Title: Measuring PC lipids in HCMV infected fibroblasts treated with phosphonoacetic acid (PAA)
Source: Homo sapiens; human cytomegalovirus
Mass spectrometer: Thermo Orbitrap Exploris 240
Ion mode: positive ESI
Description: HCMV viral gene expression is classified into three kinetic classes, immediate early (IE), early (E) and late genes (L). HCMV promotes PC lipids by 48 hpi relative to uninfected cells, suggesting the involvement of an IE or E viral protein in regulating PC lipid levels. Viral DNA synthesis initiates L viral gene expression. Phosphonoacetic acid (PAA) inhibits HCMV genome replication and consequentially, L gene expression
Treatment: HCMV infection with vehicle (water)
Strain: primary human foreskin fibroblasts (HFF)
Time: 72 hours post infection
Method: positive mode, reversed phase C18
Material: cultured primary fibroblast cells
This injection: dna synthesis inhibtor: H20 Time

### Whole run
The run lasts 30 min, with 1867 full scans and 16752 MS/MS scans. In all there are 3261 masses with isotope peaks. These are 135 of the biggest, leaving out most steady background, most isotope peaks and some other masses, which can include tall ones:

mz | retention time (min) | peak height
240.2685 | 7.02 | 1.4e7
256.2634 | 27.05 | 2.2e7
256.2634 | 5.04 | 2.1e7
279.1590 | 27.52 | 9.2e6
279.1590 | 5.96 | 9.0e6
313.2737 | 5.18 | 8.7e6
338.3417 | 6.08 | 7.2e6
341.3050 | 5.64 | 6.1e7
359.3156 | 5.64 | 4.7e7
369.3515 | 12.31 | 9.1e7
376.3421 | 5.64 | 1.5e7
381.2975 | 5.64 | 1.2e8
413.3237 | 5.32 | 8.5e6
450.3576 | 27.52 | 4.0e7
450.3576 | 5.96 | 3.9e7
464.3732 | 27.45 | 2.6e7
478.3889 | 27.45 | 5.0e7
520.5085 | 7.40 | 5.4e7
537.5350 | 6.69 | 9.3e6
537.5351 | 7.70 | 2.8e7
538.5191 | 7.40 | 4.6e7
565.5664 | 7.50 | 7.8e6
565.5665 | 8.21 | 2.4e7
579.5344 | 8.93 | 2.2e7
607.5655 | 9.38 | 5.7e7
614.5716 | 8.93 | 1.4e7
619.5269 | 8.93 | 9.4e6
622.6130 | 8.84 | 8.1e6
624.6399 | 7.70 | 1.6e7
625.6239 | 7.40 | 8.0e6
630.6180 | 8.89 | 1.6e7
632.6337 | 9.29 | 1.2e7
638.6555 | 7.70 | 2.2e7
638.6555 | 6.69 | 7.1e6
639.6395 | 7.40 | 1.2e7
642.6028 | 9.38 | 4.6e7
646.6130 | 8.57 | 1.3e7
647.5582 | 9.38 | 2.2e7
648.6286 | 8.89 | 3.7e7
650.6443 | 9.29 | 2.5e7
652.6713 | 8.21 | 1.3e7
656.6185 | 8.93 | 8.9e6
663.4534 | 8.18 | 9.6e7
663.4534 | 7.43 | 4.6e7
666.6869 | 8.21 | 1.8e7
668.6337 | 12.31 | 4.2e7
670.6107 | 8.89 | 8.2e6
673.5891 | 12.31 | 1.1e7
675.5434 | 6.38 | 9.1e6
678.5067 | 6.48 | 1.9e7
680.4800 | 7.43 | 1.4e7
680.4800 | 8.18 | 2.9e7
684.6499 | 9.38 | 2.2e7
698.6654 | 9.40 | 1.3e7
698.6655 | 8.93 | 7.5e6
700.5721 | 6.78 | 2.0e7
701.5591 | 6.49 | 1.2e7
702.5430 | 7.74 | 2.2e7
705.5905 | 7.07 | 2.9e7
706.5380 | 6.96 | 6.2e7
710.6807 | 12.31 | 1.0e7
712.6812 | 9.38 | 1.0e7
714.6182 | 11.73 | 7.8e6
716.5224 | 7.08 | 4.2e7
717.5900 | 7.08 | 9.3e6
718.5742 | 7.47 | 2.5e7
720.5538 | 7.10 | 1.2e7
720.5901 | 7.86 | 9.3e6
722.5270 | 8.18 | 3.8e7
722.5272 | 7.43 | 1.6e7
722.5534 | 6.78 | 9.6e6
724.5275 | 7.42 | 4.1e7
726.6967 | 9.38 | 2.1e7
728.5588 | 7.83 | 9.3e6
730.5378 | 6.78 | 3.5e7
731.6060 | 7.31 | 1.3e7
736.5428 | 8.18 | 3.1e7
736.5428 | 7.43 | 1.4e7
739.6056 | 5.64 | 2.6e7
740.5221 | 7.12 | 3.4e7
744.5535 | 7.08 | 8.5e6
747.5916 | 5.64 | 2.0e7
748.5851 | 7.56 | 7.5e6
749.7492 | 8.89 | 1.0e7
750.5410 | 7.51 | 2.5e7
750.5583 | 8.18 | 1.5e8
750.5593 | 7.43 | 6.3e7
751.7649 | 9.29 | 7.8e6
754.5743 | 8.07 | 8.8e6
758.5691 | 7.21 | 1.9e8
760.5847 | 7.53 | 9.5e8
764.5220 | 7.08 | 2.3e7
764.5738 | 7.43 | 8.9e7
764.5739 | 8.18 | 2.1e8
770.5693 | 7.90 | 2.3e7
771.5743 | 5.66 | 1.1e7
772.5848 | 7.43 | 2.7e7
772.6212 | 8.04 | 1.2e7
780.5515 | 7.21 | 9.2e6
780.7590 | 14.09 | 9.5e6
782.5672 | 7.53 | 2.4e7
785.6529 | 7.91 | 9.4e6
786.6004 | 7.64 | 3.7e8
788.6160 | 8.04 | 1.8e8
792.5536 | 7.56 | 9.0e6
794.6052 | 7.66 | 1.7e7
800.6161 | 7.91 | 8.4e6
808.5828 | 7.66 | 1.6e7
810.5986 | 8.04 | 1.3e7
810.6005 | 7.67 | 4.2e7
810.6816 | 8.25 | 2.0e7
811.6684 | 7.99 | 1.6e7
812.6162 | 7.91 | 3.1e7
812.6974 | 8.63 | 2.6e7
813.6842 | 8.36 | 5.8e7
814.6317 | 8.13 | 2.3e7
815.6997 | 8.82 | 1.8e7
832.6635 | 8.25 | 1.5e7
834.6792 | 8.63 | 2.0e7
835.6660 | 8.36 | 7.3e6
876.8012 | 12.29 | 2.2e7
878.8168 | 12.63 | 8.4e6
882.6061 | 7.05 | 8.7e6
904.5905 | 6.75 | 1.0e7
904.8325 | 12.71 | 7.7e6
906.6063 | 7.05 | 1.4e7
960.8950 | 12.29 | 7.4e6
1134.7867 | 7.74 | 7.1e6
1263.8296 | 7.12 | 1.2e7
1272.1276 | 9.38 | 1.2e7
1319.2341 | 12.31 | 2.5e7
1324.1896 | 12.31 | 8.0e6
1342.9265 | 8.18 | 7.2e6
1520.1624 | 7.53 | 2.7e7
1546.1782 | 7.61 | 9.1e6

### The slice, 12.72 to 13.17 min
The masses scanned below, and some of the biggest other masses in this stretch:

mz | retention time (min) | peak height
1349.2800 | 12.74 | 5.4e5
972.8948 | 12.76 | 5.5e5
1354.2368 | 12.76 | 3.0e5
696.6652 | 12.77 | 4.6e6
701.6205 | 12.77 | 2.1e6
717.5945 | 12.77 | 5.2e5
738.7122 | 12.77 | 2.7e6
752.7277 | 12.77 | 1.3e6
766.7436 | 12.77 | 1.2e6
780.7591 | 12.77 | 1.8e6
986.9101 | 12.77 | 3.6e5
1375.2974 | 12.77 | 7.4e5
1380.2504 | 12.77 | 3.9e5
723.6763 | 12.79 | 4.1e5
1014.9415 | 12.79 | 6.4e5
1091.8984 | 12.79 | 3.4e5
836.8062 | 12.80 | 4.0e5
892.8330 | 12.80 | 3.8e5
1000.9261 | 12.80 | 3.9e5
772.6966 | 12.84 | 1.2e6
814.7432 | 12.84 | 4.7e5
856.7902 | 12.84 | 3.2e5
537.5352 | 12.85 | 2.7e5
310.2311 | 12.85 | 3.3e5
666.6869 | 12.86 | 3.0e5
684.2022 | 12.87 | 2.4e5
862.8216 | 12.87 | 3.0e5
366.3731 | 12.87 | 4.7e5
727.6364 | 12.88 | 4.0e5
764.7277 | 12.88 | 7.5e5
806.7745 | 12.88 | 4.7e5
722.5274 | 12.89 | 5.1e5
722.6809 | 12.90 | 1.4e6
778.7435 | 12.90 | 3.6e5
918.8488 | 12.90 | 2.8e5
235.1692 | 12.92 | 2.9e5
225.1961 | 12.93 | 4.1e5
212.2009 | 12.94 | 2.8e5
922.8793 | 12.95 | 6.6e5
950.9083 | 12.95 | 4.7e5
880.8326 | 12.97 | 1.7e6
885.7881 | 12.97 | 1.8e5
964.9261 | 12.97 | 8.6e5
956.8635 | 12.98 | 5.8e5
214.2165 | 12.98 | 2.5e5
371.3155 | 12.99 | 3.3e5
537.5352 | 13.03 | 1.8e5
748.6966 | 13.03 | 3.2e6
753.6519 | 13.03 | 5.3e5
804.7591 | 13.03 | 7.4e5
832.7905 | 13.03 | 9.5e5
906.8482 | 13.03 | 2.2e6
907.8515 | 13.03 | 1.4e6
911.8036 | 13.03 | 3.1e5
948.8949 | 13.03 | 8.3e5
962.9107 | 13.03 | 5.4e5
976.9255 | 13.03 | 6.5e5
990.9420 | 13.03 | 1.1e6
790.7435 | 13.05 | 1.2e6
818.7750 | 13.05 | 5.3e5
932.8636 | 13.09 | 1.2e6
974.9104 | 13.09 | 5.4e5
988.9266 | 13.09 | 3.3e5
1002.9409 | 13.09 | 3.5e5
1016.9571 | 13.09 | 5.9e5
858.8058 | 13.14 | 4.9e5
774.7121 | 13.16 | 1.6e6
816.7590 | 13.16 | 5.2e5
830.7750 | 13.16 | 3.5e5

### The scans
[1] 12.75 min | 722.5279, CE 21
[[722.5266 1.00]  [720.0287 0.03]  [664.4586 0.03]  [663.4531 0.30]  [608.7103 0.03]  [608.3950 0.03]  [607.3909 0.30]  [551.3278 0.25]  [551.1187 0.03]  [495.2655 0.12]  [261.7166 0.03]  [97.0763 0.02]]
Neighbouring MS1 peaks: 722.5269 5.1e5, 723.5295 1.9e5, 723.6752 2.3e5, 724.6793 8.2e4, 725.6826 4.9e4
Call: Precursor loses C3H9N to 663.4531. Formula: undetermined. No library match.

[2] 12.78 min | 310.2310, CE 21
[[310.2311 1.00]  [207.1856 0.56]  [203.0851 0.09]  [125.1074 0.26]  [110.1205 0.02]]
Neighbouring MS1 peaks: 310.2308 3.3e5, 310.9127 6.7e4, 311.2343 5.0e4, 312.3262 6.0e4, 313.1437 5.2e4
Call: [M+H]+ of C17H31N3S; best candidate, uncertain: N,N'-dicyclohexylthiomorpholine-4-carboximidamide, C1CCC(N=C(NC2CCCCC2)N2CCSCC2)CC1. This scan alone may not settle the call. (p = 0.52).
Peak formulas, by exact mass: 125.1074 C7H13N2+; 207.1856 C13H23N2+; 310.2311 C17H32N3S+ precursor
Ranked candidates for C17H31N3S [M+H]+: N,N'-dicyclohexylthiomorpholine-4-carboximidamide, C1CCC(N=C(NC2CCCCC2)N2CCSCC2)CC1 (0.52); none of these (0.48)

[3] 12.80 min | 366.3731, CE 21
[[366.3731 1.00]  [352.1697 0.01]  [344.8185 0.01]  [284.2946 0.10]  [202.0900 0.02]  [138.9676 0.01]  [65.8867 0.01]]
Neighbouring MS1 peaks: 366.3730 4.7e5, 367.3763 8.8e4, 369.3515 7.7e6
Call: Ion formula probably C24H48NO+. (p = 0.70).
Peak formulas, by exact mass: 284.2946 C18H38NO+ loss of C6H10; 366.3731 C24H48NO+ precursor
Ranked candidates for C24H47NO [M+H]+: N-cyclohexyloctadecanamide, CCCCCCCCCCCCCCCCCC(=O)NC1CCCCC1 (0.12); none of these (0.88)

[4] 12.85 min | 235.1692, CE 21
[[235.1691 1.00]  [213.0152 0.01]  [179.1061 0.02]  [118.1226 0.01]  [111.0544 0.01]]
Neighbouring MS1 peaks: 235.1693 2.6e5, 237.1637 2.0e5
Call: Ion formula probably C15H23O2+.

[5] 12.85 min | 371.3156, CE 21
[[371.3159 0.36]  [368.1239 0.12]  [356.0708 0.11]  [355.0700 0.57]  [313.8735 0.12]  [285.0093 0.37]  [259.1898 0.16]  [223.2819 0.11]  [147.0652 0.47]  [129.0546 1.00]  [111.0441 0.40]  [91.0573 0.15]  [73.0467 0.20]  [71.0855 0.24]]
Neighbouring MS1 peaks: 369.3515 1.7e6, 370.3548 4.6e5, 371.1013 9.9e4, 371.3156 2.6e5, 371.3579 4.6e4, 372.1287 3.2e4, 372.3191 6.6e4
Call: Ion formula C22H43O4+; adduct and structure open. This scan alone may not settle the call. (p = 0.94).
Peak formulas, by exact mass: 71.0855 C5H11+; 111.0441 C6H7O2+; 129.0546 C6H9O3+; 147.0652 C6H11O4+; 259.1898 C14H27O4+; 371.3159 C22H43O4+ precursor

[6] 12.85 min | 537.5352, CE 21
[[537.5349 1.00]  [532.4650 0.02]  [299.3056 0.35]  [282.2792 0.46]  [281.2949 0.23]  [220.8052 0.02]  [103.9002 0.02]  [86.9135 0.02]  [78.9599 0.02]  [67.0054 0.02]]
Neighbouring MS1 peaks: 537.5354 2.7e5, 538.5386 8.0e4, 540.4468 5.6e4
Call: [M+H]+ of C34H68N2O2; probably N-[2-(hexadecanoylamino)ethyl]hexadecanamide, CCCCCCCCCCCCCCCC(=O)NCCNC(=O)CCCCCCCCCCCCCCC or a near isomer. (p = 0.72).
Peak formulas, by exact mass: 281.2949 C18H37N2+; 282.2792 C18H36NO+; 299.3056 C18H39N2O+; 537.5349 C34H69N2O2+ precursor

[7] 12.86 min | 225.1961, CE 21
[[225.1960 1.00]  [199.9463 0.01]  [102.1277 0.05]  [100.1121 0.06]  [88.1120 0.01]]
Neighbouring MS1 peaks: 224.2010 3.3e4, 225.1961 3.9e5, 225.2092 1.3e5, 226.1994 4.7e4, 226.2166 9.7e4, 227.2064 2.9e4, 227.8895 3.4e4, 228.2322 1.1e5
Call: [M+H]+ of C13H24N2O: Dicyclohexylurea, O=C(NC1CCCCC1)NC1CCCCC1. (p = 0.92).
Peak formulas, by exact mass: 88.1120 C5H14N+; 100.1121 C6H14N+ (piece *NC1CCCCC1); 102.1277 C6H16N+; 225.1960 C13H25N2O+ precursor
Ranked candidates for C13H24N2O [M+H]+: Dicyclohexylurea, O=C(NC1CCCCC1)NC1CCCCC1 (0.92); none of these (0.08)

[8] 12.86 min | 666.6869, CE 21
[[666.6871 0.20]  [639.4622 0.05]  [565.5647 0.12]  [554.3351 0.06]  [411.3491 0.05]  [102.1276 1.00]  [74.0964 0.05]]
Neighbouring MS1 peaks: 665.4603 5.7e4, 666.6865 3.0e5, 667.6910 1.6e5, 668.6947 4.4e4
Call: Candidate ion formulas, none certain: C42H88N3O2+ 0.18. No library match.

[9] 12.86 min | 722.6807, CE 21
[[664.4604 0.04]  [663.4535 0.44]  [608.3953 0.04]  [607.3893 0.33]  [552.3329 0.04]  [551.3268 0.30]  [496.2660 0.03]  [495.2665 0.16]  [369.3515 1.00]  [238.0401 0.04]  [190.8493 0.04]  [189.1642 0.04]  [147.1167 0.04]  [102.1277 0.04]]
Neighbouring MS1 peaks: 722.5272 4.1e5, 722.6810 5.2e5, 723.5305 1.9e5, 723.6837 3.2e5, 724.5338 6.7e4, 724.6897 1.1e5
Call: CE 22:2, C49H84O2, [M+NH4]+; cholesteryl ester by its class-specific fragments. The chain is known only by its carbons and double bonds.
Peak formulas, by exact mass: 189.1642 C14H21+; 369.3515 C27H45+

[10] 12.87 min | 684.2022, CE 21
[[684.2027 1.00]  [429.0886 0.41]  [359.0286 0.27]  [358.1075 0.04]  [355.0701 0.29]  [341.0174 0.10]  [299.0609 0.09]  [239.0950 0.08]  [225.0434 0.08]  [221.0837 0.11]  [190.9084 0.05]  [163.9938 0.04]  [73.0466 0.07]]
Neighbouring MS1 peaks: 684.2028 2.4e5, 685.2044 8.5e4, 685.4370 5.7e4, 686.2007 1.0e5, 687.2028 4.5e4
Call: Likely siloxane background ion. (p = 0.95)

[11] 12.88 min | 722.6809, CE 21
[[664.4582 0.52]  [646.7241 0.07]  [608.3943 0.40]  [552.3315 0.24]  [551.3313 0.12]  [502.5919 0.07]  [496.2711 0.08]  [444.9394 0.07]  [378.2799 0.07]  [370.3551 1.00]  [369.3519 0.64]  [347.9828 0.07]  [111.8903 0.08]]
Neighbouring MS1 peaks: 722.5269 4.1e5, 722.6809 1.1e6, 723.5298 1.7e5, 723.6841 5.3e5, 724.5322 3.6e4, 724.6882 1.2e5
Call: Level 3: CE 22:2 | C49H84O2 | [M+NH4]+. Double-bond position and branching are not determined.
Peak formulas, by exact mass: 369.3519 C27H45+

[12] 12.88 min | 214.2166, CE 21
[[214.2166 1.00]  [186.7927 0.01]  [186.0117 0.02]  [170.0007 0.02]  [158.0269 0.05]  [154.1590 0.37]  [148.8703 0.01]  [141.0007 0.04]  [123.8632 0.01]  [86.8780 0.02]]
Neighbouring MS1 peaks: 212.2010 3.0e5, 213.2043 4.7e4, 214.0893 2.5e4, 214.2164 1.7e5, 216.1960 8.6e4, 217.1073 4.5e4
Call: Ion formula probably C13H28NO+. The call may need more than this one scan. (p = 0.84).
Peak formulas, by exact mass: 154.1590 C10H20N+ loss of C3H8O; 214.2166 C13H28NO+ precursor

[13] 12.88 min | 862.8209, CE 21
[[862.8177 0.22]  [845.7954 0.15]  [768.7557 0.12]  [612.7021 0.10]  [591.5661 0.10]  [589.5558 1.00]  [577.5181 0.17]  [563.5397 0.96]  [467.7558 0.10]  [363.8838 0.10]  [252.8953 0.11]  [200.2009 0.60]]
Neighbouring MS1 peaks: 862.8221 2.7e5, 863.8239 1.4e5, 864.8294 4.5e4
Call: Ion formula C55H108NO5+; adduct and structure open. (p = 1.00).
Peak formulas, by exact mass: 200.2009 C12H26NO+; 563.5397 C37H71O3+; 577.5181 C37H69O4+; 589.5558 C39H73O3+; 845.7954 C55H105O5+ loss of NH3; 862.8177 C55H108NO5+ precursor

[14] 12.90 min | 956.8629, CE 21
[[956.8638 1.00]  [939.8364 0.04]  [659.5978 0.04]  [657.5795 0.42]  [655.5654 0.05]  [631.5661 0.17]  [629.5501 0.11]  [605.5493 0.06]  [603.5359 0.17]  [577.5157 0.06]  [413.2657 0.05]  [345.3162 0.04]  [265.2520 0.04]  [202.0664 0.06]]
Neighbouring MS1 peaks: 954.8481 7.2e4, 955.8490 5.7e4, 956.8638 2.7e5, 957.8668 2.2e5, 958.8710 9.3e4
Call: Level 3: TG 58:4 | C61H110O6 | [M+NH4]+. Sum composition; the individual chains are not resolved.
Peak formulas, by exact mass: 265.2520 C18H33O+; 603.5359 C39H71O4+; 605.5493 C39H73O4+; 629.5501 C41H73O4+; 631.5661 C41H75O4+; 655.5654 C43H75O4+; 659.5978 C43H79O4+; 939.8364 C61H111O6+ loss of NH3; 956.8638 C61H114NO6+ precursor

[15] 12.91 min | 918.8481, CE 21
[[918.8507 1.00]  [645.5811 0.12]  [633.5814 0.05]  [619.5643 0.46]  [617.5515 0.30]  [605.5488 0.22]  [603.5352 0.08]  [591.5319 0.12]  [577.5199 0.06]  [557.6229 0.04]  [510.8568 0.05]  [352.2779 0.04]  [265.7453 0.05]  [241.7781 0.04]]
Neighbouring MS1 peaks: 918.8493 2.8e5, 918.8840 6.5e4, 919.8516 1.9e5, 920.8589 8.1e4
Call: Level 3: TG 55:2 | C58H108O6 | [M+NH4]+.
Peak formulas, by exact mass: 577.5199 C37H69O4+; 603.5352 C39H71O4+; 605.5488 C39H73O4+; 617.5515 C40H73O4+; 619.5643 C40H75O4+; 633.5814 C41H77O4+; 645.5811 C42H77O4+; 918.8507 C58H112NO6+ precursor

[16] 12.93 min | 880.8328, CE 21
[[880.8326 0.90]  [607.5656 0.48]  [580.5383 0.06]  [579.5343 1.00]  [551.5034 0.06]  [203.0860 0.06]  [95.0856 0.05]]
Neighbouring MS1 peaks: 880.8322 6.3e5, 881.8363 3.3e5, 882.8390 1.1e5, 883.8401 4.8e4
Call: Level 3: TG 52:0 | C55H106O6 | [M+NH4]+. Only the total of carbons and double bonds is known.
Peak formulas, by exact mass: 95.0856 C7H11+; 551.5034 C35H67O4+; 579.5343 C37H71O4+; 607.5656 C39H75O4+; 880.8326 C55H110NO6+ precursor

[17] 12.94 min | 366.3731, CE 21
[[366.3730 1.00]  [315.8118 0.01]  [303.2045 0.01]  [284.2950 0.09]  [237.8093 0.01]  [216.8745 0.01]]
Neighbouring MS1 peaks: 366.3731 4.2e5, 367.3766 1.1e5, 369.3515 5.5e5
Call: Ion formula C24H48NO+; adduct and structure open. (p = 0.96).
Peak formulas, by exact mass: 284.2950 C18H38NO+ loss of C6H10; 366.3730 C24H48NO+ precursor

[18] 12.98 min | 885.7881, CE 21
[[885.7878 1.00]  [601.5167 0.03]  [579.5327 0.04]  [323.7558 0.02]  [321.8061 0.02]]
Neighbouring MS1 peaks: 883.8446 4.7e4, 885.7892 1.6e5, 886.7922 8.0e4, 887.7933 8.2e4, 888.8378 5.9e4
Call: Elutes with scan 16, and together they fit one molecule, C55H106O6, as [M+NH4]+ there and [M+Na]+ here. The ion is then C55H106NaO6+.
Peak formulas, by exact mass: 579.5327 C35H72NaO4+; 601.5167 C37H70NaO4+; 885.7878 C55H106NaO6+ precursor

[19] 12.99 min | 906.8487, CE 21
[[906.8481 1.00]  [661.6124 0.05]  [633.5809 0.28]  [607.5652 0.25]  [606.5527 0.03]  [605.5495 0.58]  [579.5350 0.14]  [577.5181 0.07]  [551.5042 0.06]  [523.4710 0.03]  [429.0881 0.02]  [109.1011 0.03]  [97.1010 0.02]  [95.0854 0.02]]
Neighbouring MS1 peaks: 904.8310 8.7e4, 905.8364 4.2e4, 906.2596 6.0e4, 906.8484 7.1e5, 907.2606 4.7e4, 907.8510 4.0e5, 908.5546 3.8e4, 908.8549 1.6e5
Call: [M+NH4]+ of TG 54:1, C57H108O6 (rule-based lipid annotation).
Peak formulas, by exact mass: 109.1011 C8H13+; 523.4710 C33H63O4+; 551.5042 C35H67O4+; 577.5181 C37H69O4+; 579.5350 C37H71O4+; 605.5495 C39H73O4+; 607.5652 C39H75O4+; 633.5809 C41H77O4+; 661.6124 C43H81O4+; 906.8481 C57H112NO6+ precursor

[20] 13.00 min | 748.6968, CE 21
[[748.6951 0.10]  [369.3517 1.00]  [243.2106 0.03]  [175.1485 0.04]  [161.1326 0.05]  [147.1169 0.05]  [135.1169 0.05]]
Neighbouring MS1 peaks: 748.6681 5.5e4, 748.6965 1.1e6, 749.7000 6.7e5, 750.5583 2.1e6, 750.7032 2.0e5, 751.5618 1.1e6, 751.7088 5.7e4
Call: Level 3: CE 24:3 | C51H86O2 | [M+NH4]+.
Peak formulas, by exact mass: 135.1169 C10H15+; 147.1169 C11H15+; 161.1326 C12H17+; 369.3517 C27H45+; 748.6951 C51H90NO2+ precursor

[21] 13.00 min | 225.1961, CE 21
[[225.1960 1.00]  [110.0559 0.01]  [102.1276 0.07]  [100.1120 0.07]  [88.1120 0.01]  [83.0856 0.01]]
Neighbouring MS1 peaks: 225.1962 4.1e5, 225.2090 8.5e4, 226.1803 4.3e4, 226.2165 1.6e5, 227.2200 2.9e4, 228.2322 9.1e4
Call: [M+H]+ of C13H24N2O: Dicyclohexylurea, O=C(NC1CCCCC1)NC1CCCCC1. (p = 0.92).
Peak formulas, by exact mass: 83.0856 C6H11+ (piece *C1CCCCC1); 88.1120 C5H14N+; 100.1120 C6H14N+ (piece *NC1CCCCC1); 102.1276 C6H16N+; 225.1960 C13H25N2O+ precursor
Ranked candidates for C13H24N2O [M+H]+: Dicyclohexylurea, O=C(NC1CCCCC1)NC1CCCCC1 (0.92); none of these (0.08)

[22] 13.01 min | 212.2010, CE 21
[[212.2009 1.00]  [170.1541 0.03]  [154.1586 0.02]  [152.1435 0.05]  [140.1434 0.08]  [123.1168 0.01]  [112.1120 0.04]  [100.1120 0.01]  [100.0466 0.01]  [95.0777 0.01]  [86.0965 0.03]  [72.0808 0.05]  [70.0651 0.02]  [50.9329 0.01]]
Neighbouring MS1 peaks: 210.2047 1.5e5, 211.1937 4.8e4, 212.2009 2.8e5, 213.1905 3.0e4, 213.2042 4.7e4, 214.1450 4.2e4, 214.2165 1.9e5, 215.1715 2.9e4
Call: Ion formula C13H26NO+; adduct and structure open. (p = 0.99).
Peak formulas, by exact mass: 70.0651 C4H8N+; 72.0808 C4H10N+; 86.0965 C5H12N+; 100.1120 C6H14N+; 112.1120 C7H14N+; 123.1168 C9H15+ loss of C4H11NO; 140.1434 C9H18N+ loss of C4H8O; 152.1435 C10H18N+ loss of C3H8O; 154.1586 C10H20N+ loss of C3H6O; 170.1541 C10H20NO+ loss of C3H6; 212.2009 C13H26NO+ precursor

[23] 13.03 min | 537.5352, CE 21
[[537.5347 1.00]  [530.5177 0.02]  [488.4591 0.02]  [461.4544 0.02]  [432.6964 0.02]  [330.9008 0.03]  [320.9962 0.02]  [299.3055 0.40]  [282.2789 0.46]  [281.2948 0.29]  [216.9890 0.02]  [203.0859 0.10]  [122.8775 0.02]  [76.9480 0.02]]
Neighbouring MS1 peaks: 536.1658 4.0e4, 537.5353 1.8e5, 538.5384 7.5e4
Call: [M+H]+ of C34H68N2O2; a weak lead is N-[2-(hexadecanoylamino)ethyl]hexadecanamide, CCCCCCCCCCCCCCCC(=O)NCCNC(=O)CCCCCCCCCCCCCCC or something close to it. (p = 0.51). Class: Fatty Acyls.
Peak formulas, by exact mass: 281.2948 C18H37N2+; 282.2789 C18H36NO+; 299.3055 C18H39N2O+; 537.5347 C34H69N2O2+ precursor
Ranked candidates for C34H68N2O2 [M+H]+: N-[2-(hexadecanoylamino)ethyl]hexadecanamide, CCCCCCCCCCCCCCCC(=O)NCCNC(=O)CCCCCCCCCCCCCCC (0.39); none of these (0.61)

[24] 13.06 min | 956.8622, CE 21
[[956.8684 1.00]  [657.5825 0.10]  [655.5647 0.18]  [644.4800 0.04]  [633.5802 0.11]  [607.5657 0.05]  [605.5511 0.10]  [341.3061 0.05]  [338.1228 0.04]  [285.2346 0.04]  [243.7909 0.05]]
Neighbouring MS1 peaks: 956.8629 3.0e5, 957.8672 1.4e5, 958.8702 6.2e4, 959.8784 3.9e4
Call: triacylglycerol; TG 58:4; C61H110O6; [M+NH4]+. Sum composition; the individual chains are not resolved.
Peak formulas, by exact mass: 605.5511 C39H73O4+; 607.5657 C39H75O4+; 633.5802 C41H77O4+; 655.5647 C43H75O4+; 657.5825 C43H77O4+; 956.8684 C61H114NO6+ precursor

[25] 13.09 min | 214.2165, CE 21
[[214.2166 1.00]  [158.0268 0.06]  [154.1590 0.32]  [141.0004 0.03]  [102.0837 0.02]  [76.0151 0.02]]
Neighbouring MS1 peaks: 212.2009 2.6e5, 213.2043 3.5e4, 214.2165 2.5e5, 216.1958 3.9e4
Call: Ion C13H28NO+, likely [M+H]+ of C13H27NO; structure open. (p = 0.94).
Peak formulas, by exact mass: 154.1590 C10H20N+ loss of C3H8O; 214.2166 C13H28NO+ precursor

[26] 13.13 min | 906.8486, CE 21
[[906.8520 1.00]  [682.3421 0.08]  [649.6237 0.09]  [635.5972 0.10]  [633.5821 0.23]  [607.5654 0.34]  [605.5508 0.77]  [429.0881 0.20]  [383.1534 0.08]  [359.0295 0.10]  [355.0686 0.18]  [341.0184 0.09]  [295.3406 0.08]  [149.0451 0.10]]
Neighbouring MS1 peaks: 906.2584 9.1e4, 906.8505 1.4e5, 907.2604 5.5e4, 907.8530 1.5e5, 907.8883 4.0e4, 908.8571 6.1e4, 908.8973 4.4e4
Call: Ion C57H112NO6+, likely [M+NH4]+ of C57H108O6; structure open. (p = 1.00). Class: Glycerolipids.
Peak formulas, by exact mass: 149.0451 C5H9O5+; 605.5508 C39H73O4+; 607.5654 C39H75O4+; 633.5821 C41H77O4+; 635.5972 C41H79O4+; 906.8520 C57H112NO6+ precursor

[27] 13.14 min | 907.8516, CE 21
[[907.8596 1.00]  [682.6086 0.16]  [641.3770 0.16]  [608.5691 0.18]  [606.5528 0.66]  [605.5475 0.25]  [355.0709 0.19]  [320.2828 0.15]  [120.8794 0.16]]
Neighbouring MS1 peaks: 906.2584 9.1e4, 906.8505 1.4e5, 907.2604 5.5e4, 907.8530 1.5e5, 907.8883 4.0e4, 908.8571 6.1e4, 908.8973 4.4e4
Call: Ion formula C57H112NO6+; adduct and structure open. The selected precursor is its M+1 isotope peak.

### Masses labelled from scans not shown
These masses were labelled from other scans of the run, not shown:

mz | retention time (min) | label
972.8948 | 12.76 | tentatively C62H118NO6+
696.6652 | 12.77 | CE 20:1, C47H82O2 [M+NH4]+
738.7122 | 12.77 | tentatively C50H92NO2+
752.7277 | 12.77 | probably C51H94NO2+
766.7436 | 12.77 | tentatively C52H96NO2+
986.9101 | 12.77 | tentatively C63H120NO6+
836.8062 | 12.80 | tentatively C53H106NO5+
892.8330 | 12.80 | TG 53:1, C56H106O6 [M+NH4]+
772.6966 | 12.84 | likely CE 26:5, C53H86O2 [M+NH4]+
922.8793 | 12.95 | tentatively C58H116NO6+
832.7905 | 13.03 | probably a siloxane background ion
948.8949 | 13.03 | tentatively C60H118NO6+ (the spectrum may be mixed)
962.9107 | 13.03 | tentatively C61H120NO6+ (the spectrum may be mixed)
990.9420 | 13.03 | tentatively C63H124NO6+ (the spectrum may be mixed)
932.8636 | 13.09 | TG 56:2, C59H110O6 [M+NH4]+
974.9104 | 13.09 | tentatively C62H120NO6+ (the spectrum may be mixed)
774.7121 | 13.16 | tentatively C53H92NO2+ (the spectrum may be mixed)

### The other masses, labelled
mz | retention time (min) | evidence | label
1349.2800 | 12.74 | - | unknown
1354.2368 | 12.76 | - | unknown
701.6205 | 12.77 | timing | probably [M+Na]+ of the molecule that gives 696.6652 (CE 20:1)
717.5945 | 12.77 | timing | probably [M+K]+ of the molecule that gives 696.6652 (CE 20:1)
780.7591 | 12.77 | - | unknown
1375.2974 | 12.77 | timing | probably [2M+NH4]+ of the molecule that gives 696.6652 (CE 20:1)
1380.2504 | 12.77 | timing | probably [2M+Na]+ of the molecule that gives 696.6652 (CE 20:1)
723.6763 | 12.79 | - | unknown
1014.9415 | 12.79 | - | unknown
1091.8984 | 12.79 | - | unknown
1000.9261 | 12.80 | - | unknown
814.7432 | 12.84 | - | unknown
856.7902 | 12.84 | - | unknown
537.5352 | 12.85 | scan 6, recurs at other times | likely N-[2-(hexadecanoylamino)ethyl]hexadecanamide or an isomer, C34H68N2O2 [M+H]+, usually a lab contaminant (perhaps background, or a peak's tail)
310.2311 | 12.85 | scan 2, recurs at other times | tentatively N,N'-dicyclohexylthiomorpholine-4-carboximidamide, C17H31N3S [M+H]+ (perhaps background, or a peak's tail)
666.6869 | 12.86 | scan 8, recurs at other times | unknown (perhaps background, or a peak's tail)
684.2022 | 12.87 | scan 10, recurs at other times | probably a siloxane background ion (perhaps background, or a peak's tail)
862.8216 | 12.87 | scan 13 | C55H108NO5+
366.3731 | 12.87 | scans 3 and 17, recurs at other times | tentatively C24H48NO+ (perhaps background, or a peak's tail)
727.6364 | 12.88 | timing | probably [M+Na]+ of the molecule that gives 722.6809 (CE 22:2)
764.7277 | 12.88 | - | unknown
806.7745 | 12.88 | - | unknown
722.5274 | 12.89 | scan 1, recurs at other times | unknown (perhaps background, or a peak's tail)
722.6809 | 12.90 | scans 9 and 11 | CE 22:2, C49H84O2 [M+NH4]+
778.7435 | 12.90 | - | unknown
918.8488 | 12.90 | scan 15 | TG 55:2, C58H108O6 [M+NH4]+
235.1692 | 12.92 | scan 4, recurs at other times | tentatively C15H23O2+ (perhaps background, or a peak's tail)
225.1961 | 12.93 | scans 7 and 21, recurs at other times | Dicyclohexylurea, C13H24N2O [M+H]+, usually a lab contaminant (perhaps background, or a peak's tail)
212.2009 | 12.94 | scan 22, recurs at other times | C13H26NO+ (perhaps background, or a peak's tail)
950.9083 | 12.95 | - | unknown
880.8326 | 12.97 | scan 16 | TG 52:0, C55H106O6 [M+NH4]+
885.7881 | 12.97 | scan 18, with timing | probably [M+Na]+ of the molecule that gives 880.8326 (TG 52:0)
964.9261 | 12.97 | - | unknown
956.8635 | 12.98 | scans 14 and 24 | TG 58:4, C61H110O6 [M+NH4]+
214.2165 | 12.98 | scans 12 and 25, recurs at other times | probably C13H27NO [M+H]+ (perhaps background, or a peak's tail)
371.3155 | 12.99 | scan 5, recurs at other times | probably C22H43O4+ (perhaps background, or a peak's tail)
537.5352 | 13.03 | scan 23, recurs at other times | tentatively N-[2-(hexadecanoylamino)ethyl]hexadecanamide or an isomer, C34H68N2O2 [M+H]+, usually a lab contaminant (perhaps background, or a peak's tail)
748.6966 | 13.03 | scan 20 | CE 24:3, C51H86O2 [M+NH4]+
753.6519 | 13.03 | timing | probably [M+Na]+ of the molecule that gives 748.6966 (CE 24:3)
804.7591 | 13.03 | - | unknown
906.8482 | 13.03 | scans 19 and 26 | TG 54:1, C57H108O6 [M+NH4]+
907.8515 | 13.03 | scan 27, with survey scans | probably an isotope peak of 906.8482
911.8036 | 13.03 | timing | probably [M+Na]+ of the molecule that gives 906.8482 (TG 54:1)
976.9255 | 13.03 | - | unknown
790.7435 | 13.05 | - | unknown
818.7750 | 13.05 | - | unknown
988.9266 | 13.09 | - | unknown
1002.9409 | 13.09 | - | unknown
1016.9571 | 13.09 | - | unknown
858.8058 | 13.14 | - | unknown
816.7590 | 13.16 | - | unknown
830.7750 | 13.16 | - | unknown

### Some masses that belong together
- At 12.77 min, 5 masses probably come from one molecule, CE 20:1 (C47H82O2): 696.6652 [M+NH4]+, 701.6205 [M+Na]+, 717.5945 [M+K]+, 1380.2504 [2M+Na]+ and 1375.2974 [2M+NH4]+.
- At 12.90 min, 2 masses probably come from one molecule, CE 22:2 (C49H84O2): 722.6809 [M+NH4]+ and 727.6364 [M+Na]+.
- At 12.97 min, 2 masses probably come from one molecule, TG 52:0 (C55H106O6): 880.8326 [M+NH4]+ and 885.7881 [M+Na]+.
- At 13.03 min, 2 masses probably come from one molecule, CE 24:3 (C51H86O2): 748.6966 [M+NH4]+ and 753.6519 [M+Na]+.
- At 13.03 min, 2 masses probably come from one molecule, TG 54:1 (C57H108O6): 906.8482 [M+NH4]+ and 911.8036 [M+Na]+.